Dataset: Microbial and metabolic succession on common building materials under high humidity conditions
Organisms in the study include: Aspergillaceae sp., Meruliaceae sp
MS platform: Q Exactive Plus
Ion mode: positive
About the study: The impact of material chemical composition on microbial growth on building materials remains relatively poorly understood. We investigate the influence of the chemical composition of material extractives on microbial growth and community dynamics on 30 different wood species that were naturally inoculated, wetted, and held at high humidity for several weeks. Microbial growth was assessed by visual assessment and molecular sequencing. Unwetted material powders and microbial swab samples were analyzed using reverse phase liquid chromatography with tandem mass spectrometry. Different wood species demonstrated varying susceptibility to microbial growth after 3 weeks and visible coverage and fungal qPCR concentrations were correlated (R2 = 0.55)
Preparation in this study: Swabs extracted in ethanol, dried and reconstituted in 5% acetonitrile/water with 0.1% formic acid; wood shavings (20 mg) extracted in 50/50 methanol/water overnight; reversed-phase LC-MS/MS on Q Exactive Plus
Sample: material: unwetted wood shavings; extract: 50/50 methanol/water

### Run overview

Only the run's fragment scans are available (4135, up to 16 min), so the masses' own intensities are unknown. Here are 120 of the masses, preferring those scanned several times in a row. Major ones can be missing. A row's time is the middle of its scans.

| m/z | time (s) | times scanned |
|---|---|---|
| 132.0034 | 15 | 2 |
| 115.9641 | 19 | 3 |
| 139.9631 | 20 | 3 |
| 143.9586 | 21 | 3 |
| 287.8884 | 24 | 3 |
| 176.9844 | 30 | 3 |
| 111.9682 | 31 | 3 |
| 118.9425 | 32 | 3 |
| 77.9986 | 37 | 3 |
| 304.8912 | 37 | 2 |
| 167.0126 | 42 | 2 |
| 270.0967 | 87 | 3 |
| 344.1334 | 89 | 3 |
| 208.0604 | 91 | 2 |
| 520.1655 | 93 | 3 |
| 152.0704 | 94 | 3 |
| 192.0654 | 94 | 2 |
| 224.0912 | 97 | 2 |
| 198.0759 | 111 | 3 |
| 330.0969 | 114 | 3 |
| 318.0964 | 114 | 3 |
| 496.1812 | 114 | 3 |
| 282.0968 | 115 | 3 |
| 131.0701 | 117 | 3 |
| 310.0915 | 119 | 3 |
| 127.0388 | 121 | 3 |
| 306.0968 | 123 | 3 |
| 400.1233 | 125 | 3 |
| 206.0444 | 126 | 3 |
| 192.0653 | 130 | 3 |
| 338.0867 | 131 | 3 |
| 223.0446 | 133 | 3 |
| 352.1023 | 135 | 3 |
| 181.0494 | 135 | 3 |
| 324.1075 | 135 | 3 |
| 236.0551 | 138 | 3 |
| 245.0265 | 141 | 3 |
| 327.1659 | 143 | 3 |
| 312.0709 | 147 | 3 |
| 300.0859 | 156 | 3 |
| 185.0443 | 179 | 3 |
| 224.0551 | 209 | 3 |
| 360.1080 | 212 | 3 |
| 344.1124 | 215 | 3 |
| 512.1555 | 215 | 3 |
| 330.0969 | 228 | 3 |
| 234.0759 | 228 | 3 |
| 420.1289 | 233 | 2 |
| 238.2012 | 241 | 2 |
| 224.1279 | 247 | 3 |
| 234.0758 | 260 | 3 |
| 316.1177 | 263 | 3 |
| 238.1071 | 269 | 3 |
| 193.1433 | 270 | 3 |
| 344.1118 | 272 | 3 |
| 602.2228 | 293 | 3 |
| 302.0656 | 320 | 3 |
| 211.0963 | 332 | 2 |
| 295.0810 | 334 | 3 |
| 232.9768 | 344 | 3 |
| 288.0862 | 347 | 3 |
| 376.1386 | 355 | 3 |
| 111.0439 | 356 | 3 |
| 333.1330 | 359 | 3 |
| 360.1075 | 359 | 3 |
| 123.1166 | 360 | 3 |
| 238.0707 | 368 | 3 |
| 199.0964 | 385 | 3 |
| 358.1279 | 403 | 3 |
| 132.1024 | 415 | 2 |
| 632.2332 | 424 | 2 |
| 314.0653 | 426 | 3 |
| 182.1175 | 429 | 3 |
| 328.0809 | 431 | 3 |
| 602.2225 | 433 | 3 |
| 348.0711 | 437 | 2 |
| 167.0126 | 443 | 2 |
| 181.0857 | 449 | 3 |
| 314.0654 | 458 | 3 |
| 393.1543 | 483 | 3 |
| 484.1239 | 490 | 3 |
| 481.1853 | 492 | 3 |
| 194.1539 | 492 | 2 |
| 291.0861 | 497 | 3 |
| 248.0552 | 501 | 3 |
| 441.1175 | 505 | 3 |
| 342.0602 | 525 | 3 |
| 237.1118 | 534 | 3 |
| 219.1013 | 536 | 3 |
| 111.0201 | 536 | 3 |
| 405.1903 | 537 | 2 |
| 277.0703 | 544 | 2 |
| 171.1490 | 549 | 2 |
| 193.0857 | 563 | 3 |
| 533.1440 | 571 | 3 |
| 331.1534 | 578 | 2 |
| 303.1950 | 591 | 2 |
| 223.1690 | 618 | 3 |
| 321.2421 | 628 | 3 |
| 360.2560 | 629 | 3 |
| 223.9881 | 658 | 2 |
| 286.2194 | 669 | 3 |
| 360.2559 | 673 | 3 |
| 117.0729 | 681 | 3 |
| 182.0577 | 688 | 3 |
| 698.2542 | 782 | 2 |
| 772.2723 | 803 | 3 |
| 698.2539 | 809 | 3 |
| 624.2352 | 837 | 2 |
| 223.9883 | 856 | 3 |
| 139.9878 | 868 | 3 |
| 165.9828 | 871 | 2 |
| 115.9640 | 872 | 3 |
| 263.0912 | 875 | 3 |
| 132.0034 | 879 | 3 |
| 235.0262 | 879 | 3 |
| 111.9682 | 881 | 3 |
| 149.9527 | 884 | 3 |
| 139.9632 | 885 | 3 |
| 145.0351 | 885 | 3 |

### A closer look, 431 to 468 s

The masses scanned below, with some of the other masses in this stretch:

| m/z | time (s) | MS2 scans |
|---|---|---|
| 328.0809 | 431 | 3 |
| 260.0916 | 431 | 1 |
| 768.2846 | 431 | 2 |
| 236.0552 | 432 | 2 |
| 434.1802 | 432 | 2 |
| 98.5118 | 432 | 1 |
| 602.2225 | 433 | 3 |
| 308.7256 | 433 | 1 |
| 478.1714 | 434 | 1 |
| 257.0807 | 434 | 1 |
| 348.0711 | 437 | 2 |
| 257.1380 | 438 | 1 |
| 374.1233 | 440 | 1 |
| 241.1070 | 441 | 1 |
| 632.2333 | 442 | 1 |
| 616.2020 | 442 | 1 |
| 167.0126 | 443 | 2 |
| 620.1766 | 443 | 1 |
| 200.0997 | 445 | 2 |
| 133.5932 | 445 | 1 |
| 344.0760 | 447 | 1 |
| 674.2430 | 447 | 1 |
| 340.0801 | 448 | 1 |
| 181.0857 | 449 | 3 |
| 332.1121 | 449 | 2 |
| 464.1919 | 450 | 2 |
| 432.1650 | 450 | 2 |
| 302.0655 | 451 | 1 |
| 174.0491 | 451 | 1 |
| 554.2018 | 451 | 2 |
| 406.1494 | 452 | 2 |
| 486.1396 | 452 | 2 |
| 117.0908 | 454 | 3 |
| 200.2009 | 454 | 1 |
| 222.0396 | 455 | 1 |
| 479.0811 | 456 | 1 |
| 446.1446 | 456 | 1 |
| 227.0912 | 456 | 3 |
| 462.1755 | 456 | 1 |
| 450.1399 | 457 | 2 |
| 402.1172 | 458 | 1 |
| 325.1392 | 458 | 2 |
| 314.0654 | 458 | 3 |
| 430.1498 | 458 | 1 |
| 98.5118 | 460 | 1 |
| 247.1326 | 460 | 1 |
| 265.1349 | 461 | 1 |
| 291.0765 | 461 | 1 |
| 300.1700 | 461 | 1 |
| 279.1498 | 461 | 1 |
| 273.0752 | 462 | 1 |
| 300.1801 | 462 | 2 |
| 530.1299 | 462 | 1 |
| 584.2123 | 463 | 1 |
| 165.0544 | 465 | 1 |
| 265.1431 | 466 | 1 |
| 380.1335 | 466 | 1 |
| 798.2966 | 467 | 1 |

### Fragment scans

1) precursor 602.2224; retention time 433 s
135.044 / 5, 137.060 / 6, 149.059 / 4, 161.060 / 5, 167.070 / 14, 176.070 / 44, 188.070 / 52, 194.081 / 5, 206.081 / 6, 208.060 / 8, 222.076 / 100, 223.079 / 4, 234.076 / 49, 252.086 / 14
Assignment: Ranked ion formulas (unconfirmed): C30H36NO12+ 0.65. Under C30H36NO12+: assigned product ions: 252.086 C12H14NO5+, 234.076 C12H12NO4+, 222.076 C11H12NO4+, 208.060 C10H10NO4+, 206.081 C11H12NO3+, 194.081 C10H12NO3+, 188.070 C11H10NO2+, 176.070 C10H10NO2+, 167.070 C9H11O3+, 161.060 C10H9O2+, 149.059 C9H9O2+, 137.060 C8H9O2+, 135.044 C8H7O2+. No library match.

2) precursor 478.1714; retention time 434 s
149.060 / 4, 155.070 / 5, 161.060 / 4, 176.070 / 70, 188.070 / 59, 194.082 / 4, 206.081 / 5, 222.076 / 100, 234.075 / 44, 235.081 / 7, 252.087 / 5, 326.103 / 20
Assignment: Ranked ion formulas (unconfirmed): C23H28NO10+ 0.85; C24H32NO5S2+ 0.10. If right, neutral C23H24O10, [M+NH4]+. Under C23H28NO10+: assigned product ions: 326.103 C18H16NO5+, 252.087 C12H14NO5+, 234.075 C12H12NO4+, 222.076 C11H12NO4+, 206.081 C11H12NO3+, 194.082 C10H12NO3+, 188.070 C11H10NO2+, 176.070 C10H10NO2+, 161.060 C10H9O2+, 155.070 C8H11O3+, 149.060 C9H9O2+. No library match.

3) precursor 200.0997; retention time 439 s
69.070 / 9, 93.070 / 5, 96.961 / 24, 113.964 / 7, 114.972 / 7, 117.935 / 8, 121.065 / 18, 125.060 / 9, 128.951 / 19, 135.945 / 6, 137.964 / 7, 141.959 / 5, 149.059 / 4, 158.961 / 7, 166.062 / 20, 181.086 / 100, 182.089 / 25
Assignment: No confident formula. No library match.

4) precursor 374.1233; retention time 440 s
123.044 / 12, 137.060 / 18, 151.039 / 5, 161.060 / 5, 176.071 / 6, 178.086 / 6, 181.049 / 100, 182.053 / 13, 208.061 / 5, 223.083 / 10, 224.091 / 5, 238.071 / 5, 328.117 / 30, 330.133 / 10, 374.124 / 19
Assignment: Likely formula C19H19NO7 ([M+H]+, ion C19H20NO7+). Estimated probability 0.85.
Annotated peaks: 123.044 C7H7O2+ | 137.060 C8H9O2+ | 151.039 C8H7O3+ | 161.060 C10H9O2+ | 176.071 C10H10NO2+ | 178.086 C10H12NO2+ | 181.049 C9H9O4+ | 208.061 C10H10NO4+ | 223.083 C11H13NO4+• | 224.091 C11H14NO4+ | 238.071 C11H12NO5+ | 328.117 C18H18NO5+ (CH2O2 lost) | 330.133 C18H20NO5+ (CO2 lost) | 374.124 C19H20NO7+ (precursor)

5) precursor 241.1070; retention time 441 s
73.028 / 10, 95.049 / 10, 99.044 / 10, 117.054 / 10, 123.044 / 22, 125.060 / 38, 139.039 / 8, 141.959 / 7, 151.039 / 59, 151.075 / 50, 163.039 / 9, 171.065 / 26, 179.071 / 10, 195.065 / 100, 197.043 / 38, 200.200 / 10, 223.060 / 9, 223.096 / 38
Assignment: Likely formula C12H16O5 ([M+H]+, ion C12H17O5+). Estimated probability 0.96.
Annotated peaks: 73.028 C3H5O2+ | 95.049 C6H7O+ | 99.044 C5H7O2+ | 117.054 C5H9O3+ | 123.044 C7H7O2+ | 125.060 C7H9O2+ | 139.039 C7H7O3+ | 151.039 C8H7O3+ (C4H10O2 lost) | 151.075 C9H11O2+ (C3H6O3 lost) | 163.039 C9H7O3+ | 171.065 C8H11O4+ (C4H6O lost) | 179.071 C10H11O3+ (C2H6O2 lost) | 195.065 C10H11O4+ (C2H6O lost) | 197.043 C9H9O5+ (C3H8 lost) | 223.096 C12H15O4+ (H2O lost)

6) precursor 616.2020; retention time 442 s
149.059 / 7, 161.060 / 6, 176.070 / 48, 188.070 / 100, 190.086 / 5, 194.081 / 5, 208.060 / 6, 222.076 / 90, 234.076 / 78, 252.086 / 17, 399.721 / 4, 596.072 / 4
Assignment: Ranked ion formulas (unconfirmed): C30H34NO13+ 0.71. Under C30H34NO13+: fragment formulas: 252.086 C12H14NO5+, 234.076 C12H12NO4+, 222.076 C11H12NO4+, 208.060 C10H10NO4+, 194.081 C10H12NO3+, 190.086 C11H12NO2+, 188.070 C11H10NO2+, 176.070 C10H10NO2+, 161.060 C10H9O2+, 149.059 C9H9O2+. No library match.

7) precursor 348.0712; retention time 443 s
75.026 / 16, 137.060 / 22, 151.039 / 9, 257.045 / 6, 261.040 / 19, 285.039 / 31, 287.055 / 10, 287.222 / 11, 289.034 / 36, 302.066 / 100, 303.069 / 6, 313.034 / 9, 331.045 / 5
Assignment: Composition C16H14NO8+; not identified further. Estimated probability 0.95.
Annotated peaks: 137.060 C8H9O2+ | 151.039 C8H7O3+ | 257.045 C14H9O5+ (C2H5NO3 lost) | 261.040 C13H9O6+ (C3H5NO2 lost) | 285.039 C15H9O6+ (CH5NO2 lost) | 287.055 C15H11O6+ (CH3NO2 lost) | 289.034 C14H9O7+ (C2H5NO lost) | 302.066 C15H12NO6+ (CH2O2 lost) | 313.034 C16H9O7+ (H2O + NH3 lost) | 331.045 C16H11O8+ (NH3 lost)

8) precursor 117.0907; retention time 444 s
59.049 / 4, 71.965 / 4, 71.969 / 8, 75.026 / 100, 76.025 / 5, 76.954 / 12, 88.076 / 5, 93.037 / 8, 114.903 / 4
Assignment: Likely formula C6H12O2 ([M+H]+, ion C6H13O2+). Much of the strong signal is not assigned to this ion.

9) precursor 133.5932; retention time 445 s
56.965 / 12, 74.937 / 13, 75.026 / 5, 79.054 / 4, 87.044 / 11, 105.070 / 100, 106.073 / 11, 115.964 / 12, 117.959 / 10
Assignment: No confident formula. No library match.

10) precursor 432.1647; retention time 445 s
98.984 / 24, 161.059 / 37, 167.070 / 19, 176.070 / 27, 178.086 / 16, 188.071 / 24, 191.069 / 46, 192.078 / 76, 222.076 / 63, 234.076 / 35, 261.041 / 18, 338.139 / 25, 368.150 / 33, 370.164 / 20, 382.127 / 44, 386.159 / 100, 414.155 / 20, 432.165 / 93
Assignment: Likely formula C22H25NO8 ([M+H]+, ion C22H26NO8+). Estimated probability 0.94.
Annotated peaks: 161.059 C10H9O2+ | 167.070 C9H11O3+ | 176.070 C10H10NO2+ | 178.086 C10H12NO2+ | 188.071 C11H10NO2+ | 191.069 C11H11O3+ | 192.078 C11H12O3+• | 222.076 C11H12NO4+ | 234.076 C12H12NO4+ | 338.139 C20H20NO4+ (C2H6O4 lost) | 368.150 C21H22NO5+ (CH2O2 + H2O lost) | 370.164 C21H24NO5+ (CH2O3 lost) | 382.127 C21H20NO6+ | 386.159 C21H24NO6+ (CH2O2 lost) | 414.155 C22H24NO7+ (H2O lost) | 432.165 C22H26NO8+ (precursor)

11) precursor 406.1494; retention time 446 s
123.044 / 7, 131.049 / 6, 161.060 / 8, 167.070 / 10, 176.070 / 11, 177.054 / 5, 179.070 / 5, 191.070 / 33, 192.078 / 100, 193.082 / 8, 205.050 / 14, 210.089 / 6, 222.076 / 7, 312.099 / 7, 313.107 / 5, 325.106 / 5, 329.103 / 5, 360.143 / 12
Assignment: Composition C20H24NO8+; not identified further. Estimated probability 1.00. Likely class: Benzodioxanes.
Annotated peaks: 123.044 C7H7O2+ | 131.049 C9H7O+ | 161.060 C10H9O2+ | 167.070 C9H11O3+ | 176.070 C10H10NO2+ | 177.054 C10H9O3+ | 179.070 C10H11O3+ | 191.070 C11H11O3+ | 192.078 C11H12O3+• | 205.050 C11H9O4+ | 222.076 C11H12NO4+ | 313.107 C18H17O5+ (C2H7NO3 lost) | 325.106 C19H17O5+ | 329.103 C18H17O6+ (C2H7NO2 lost) | 360.143 C19H22NO6+ (CH2O2 lost)

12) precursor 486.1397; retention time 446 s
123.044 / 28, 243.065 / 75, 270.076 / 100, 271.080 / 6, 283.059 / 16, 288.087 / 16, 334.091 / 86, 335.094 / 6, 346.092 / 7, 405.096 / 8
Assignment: Likely formula C24H23NO10 ([M+H]+, ion C24H24NO10+). Estimated probability 0.87.
Annotated peaks: 123.044 C7H7O2+ | 243.065 C14H11O4+ | 270.076 C15H12NO4+ | 283.059 C16H11O5+ | 288.087 C15H14NO5+ | 334.091 C16H16NO7+ | 346.092 C17H16NO7+ | 405.096 C23H17O7+

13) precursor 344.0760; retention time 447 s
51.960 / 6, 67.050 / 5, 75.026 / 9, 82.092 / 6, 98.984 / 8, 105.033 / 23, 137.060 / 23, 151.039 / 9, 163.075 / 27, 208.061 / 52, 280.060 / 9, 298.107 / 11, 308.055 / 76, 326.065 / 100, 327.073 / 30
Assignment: Likely formula C17H13NO7 ([M+H]+, ion C17H14NO7+). Estimated probability 0.88.
Annotated peaks: 105.033 C7H5O+ | 137.060 C8H9O2+ | 151.039 C8H7O3+ | 208.061 C10H10NO4+ | 280.060 C16H10NO4+ (CH2O2 + H2O lost) | 308.055 C17H10NO5+ (2 H2O lost) | 326.065 C17H12NO6+ (H2O lost) | 327.073 C17H13NO6+•

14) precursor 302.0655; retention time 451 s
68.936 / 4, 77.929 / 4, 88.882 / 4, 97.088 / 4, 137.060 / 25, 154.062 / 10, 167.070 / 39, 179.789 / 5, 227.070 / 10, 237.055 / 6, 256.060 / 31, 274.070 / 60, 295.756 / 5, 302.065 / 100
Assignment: Ion formula probably C15H12NO6+. Estimated probability 0.88.
Annotated peaks: 227.070 C14H11O3+ (CHNO3 lost) | 256.060 C14H10NO4+ (CH2O2 lost) | 274.070 C14H12NO5+ (CO lost) | 302.065 C15H12NO6+ (precursor)

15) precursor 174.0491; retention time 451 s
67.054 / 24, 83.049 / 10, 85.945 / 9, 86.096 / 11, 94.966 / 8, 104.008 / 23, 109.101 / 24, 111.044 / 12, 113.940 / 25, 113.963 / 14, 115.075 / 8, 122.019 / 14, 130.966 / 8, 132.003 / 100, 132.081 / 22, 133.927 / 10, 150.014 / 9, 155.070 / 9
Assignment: Neutral losses: C3H6 to 132.003. No confident formula. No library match.

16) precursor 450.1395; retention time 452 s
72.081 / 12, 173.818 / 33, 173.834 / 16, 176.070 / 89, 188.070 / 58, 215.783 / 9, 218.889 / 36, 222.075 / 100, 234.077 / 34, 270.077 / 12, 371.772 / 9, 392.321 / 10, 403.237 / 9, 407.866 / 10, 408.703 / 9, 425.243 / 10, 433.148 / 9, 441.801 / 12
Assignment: Ion formula probably C21H24NO10+. Estimated probability 0.69.
Annotated peaks: 72.081 C4H10N+ | 176.070 C10H10NO2+ | 188.070 C11H10NO2+ | 222.075 C11H12NO4+ | 270.077 C15H12NO4+

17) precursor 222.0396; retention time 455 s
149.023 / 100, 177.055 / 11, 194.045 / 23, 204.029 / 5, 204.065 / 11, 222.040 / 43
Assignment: Composition C10H8NO5+; not identified further. Estimated probability 0.91.
Annotated peaks: 149.023 C8H5O3+ (C2H3NO2 lost) | 194.045 C9H8NO4+ (CO lost) | 204.029 C10H6NO4+ (H2O lost) | 222.040 C10H8NO5+ (precursor)

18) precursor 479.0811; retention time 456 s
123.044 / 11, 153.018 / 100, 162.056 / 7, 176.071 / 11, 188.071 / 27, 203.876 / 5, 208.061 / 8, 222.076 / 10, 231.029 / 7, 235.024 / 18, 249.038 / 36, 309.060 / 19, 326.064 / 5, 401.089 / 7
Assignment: By mass alone: 123.044 C7H7O2+. Ranked ion formulas (unconfirmed): C13H25N2O13P2+ 0.24. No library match.

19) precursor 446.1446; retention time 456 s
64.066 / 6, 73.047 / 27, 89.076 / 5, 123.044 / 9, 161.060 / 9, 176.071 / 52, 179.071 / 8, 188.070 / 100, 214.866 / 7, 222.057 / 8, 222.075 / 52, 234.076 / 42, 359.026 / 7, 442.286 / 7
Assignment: Ion formula probably C22H24NO9+. Estimated probability 0.57.
Annotated peaks: 123.044 C7H7O2+ | 161.060 C10H9O2+ | 176.071 C10H10NO2+ | 179.071 C10H11O3+ | 188.070 C11H10NO2+ | 222.075 C11H12NO4+ | 234.076 C12H12NO4+

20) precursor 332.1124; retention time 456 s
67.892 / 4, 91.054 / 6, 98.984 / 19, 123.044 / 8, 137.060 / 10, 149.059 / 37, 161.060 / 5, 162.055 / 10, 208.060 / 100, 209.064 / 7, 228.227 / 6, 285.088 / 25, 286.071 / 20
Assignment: Likely formula C17H17NO6 ([M+H]+, ion C17H18NO6+). Estimated probability 0.77.
Annotated peaks: 91.054 C7H7+ | 123.044 C7H7O2+ | 137.060 C8H9O2+ | 149.059 C9H9O2+ | 161.060 C10H9O2+ | 162.055 C9H8NO2+ | 208.060 C10H10NO4+ | 286.071 C15H12NO5+ (C2H6O lost)

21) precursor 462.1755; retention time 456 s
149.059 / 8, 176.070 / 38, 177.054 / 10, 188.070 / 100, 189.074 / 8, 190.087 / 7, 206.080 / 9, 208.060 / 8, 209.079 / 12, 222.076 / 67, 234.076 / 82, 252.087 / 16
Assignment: Ion formula probably C23H28NO9+. Estimated probability 0.51.
Annotated peaks: 149.059 C9H9O2+ | 176.070 C10H10NO2+ | 177.054 C10H9O3+ | 188.070 C11H10NO2+ | 190.087 C11H12NO2+ | 206.080 C11H12NO3+ | 208.060 C10H10NO4+ | 222.076 C11H12NO4+ | 234.076 C12H12NO4+ | 252.087 C12H14NO5+

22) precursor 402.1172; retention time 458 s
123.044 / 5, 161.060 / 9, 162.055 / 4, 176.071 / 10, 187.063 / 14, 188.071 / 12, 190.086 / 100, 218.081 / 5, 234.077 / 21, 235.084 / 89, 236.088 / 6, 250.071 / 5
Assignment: Ranked ion formulas (unconfirmed): C20H20NO8+ 0.85. Under C20H20NO8+: peaks explained: 250.071 C12H12NO5+, 234.077 C12H12NO4+, 218.081 C12H12NO3+, 190.086 C11H12NO2+, 188.071 C11H10NO2+, 176.071 C10H10NO2+, 162.055 C9H8NO2+, 161.060 C10H9O2+, 123.044 C7H7O2+. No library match.

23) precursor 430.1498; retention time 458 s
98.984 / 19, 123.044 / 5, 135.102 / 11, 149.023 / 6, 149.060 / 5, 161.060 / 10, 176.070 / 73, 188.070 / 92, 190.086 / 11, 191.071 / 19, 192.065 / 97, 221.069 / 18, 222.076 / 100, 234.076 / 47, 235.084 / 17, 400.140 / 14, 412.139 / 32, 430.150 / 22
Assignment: Ion formula probably C22H24NO8+. Estimated probability 0.88.
Annotated peaks: 123.044 C7H7O2+ | 135.102 C6H15O3+ | 149.023 C8H5O3+ | 149.060 C9H9O2+ | 161.060 C10H9O2+ | 176.070 C10H10NO2+ | 188.070 C11H10NO2+ | 190.086 C11H12NO2+ | 191.071 C11H11O3+ | 192.065 C10H10NO3+ | 221.069 C11H11NO4+• | 222.076 C11H12NO4+ | 234.076 C12H12NO4+ | 235.084 C12H13NO4+• | 400.140 C21H22NO7+ (CH2O lost) | 412.139 C22H22NO7+ (H2O lost) | 430.150 C22H24NO8+ (precursor)

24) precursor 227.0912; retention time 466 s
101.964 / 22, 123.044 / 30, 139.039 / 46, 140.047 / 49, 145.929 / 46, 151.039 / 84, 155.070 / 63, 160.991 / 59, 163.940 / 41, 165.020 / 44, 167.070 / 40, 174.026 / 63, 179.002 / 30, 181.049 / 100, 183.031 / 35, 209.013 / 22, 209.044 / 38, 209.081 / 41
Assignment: Likely formula C11H14O5 ([M+H]+, ion C11H15O5+). Estimated probability 0.99. Likely class: Organooxygen compounds.
Annotated peaks: 123.044 C7H7O2+ | 139.039 C7H7O3+ (C4H8O2 lost) | 140.047 C7H8O3+• | 151.039 C8H7O3+ (C3H8O2 lost) | 155.070 C8H11O3+ (C3H4O2 lost) | 167.070 C9H11O3+ (C2H4O2 lost) | 181.049 C9H9O4+ (C2H6O lost) | 209.081 C11H13O4+ (H2O lost)

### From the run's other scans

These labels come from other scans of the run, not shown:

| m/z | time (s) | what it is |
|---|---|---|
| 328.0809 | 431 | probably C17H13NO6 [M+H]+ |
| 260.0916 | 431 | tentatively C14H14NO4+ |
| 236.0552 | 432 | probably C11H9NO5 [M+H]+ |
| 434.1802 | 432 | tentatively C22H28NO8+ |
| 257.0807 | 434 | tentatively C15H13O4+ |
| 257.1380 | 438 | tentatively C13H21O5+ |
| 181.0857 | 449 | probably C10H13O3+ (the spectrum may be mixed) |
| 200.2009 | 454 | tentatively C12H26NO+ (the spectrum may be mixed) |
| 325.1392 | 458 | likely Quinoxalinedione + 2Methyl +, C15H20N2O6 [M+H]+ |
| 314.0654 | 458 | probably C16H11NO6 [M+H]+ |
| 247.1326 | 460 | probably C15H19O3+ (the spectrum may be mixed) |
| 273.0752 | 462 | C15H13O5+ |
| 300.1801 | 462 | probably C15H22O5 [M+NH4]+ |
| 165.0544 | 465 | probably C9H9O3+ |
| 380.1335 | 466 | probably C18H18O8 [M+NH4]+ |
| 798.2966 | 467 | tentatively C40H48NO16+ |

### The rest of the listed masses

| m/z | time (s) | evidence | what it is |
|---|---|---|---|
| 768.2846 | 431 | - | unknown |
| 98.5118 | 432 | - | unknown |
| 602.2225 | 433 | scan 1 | unknown |
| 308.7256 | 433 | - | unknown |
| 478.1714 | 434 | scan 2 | unknown |
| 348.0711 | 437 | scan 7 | C16H14NO8+ |
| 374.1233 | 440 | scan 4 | probably C19H19NO7 [M+H]+ |
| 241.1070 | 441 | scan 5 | probably C12H16O5 [M+H]+ |
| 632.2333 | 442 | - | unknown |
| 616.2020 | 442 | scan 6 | unknown |
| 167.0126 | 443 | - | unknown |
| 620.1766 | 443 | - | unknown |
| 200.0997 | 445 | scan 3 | unknown |
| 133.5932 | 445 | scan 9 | unknown |
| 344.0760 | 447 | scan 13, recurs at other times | probably C17H13NO7 [M+H]+ (perhaps background, or a peak's tail) |
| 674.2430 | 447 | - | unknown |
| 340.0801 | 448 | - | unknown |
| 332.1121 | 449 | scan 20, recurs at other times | probably C17H17NO6 [M+H]+ (perhaps background, or a peak's tail) |
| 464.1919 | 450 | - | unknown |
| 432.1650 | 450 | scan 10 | probably C22H25NO8 [M+H]+ |
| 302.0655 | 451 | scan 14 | tentatively C15H12NO6+ |
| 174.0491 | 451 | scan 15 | unknown |
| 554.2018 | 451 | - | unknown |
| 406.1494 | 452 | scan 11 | C20H24NO8+ |
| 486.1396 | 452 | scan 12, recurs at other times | probably C24H23NO10 [M+H]+ (perhaps background, or a peak's tail) |
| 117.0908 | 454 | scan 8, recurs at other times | probably C6H12O2 [M+H]+ (the spectrum may be mixed) (perhaps background, or a peak's tail) |
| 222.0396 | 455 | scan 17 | C10H8NO5+ |
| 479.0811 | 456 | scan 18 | unknown |
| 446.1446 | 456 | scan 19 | tentatively C22H24NO9+ |
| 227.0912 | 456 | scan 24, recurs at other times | probably C11H14O5 [M+H]+ (perhaps background, or a peak's tail) |
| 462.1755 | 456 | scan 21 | tentatively C23H28NO9+ |
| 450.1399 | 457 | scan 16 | tentatively C21H24NO10+ |
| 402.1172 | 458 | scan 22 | unknown |
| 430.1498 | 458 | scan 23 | tentatively C22H24NO8+ |
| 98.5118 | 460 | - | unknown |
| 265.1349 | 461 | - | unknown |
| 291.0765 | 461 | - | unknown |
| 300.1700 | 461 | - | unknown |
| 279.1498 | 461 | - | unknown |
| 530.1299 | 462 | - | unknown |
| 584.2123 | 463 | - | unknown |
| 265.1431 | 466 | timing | probably [M+H-H2O]+ of the molecule that gives 300.1801 (C15H22O5) |

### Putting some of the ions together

- At 462 s, 2 masses probably come from one molecule, C15H22O5: 300.1801 [M+NH4]+ and 265.1431 [M+H-H2O]+.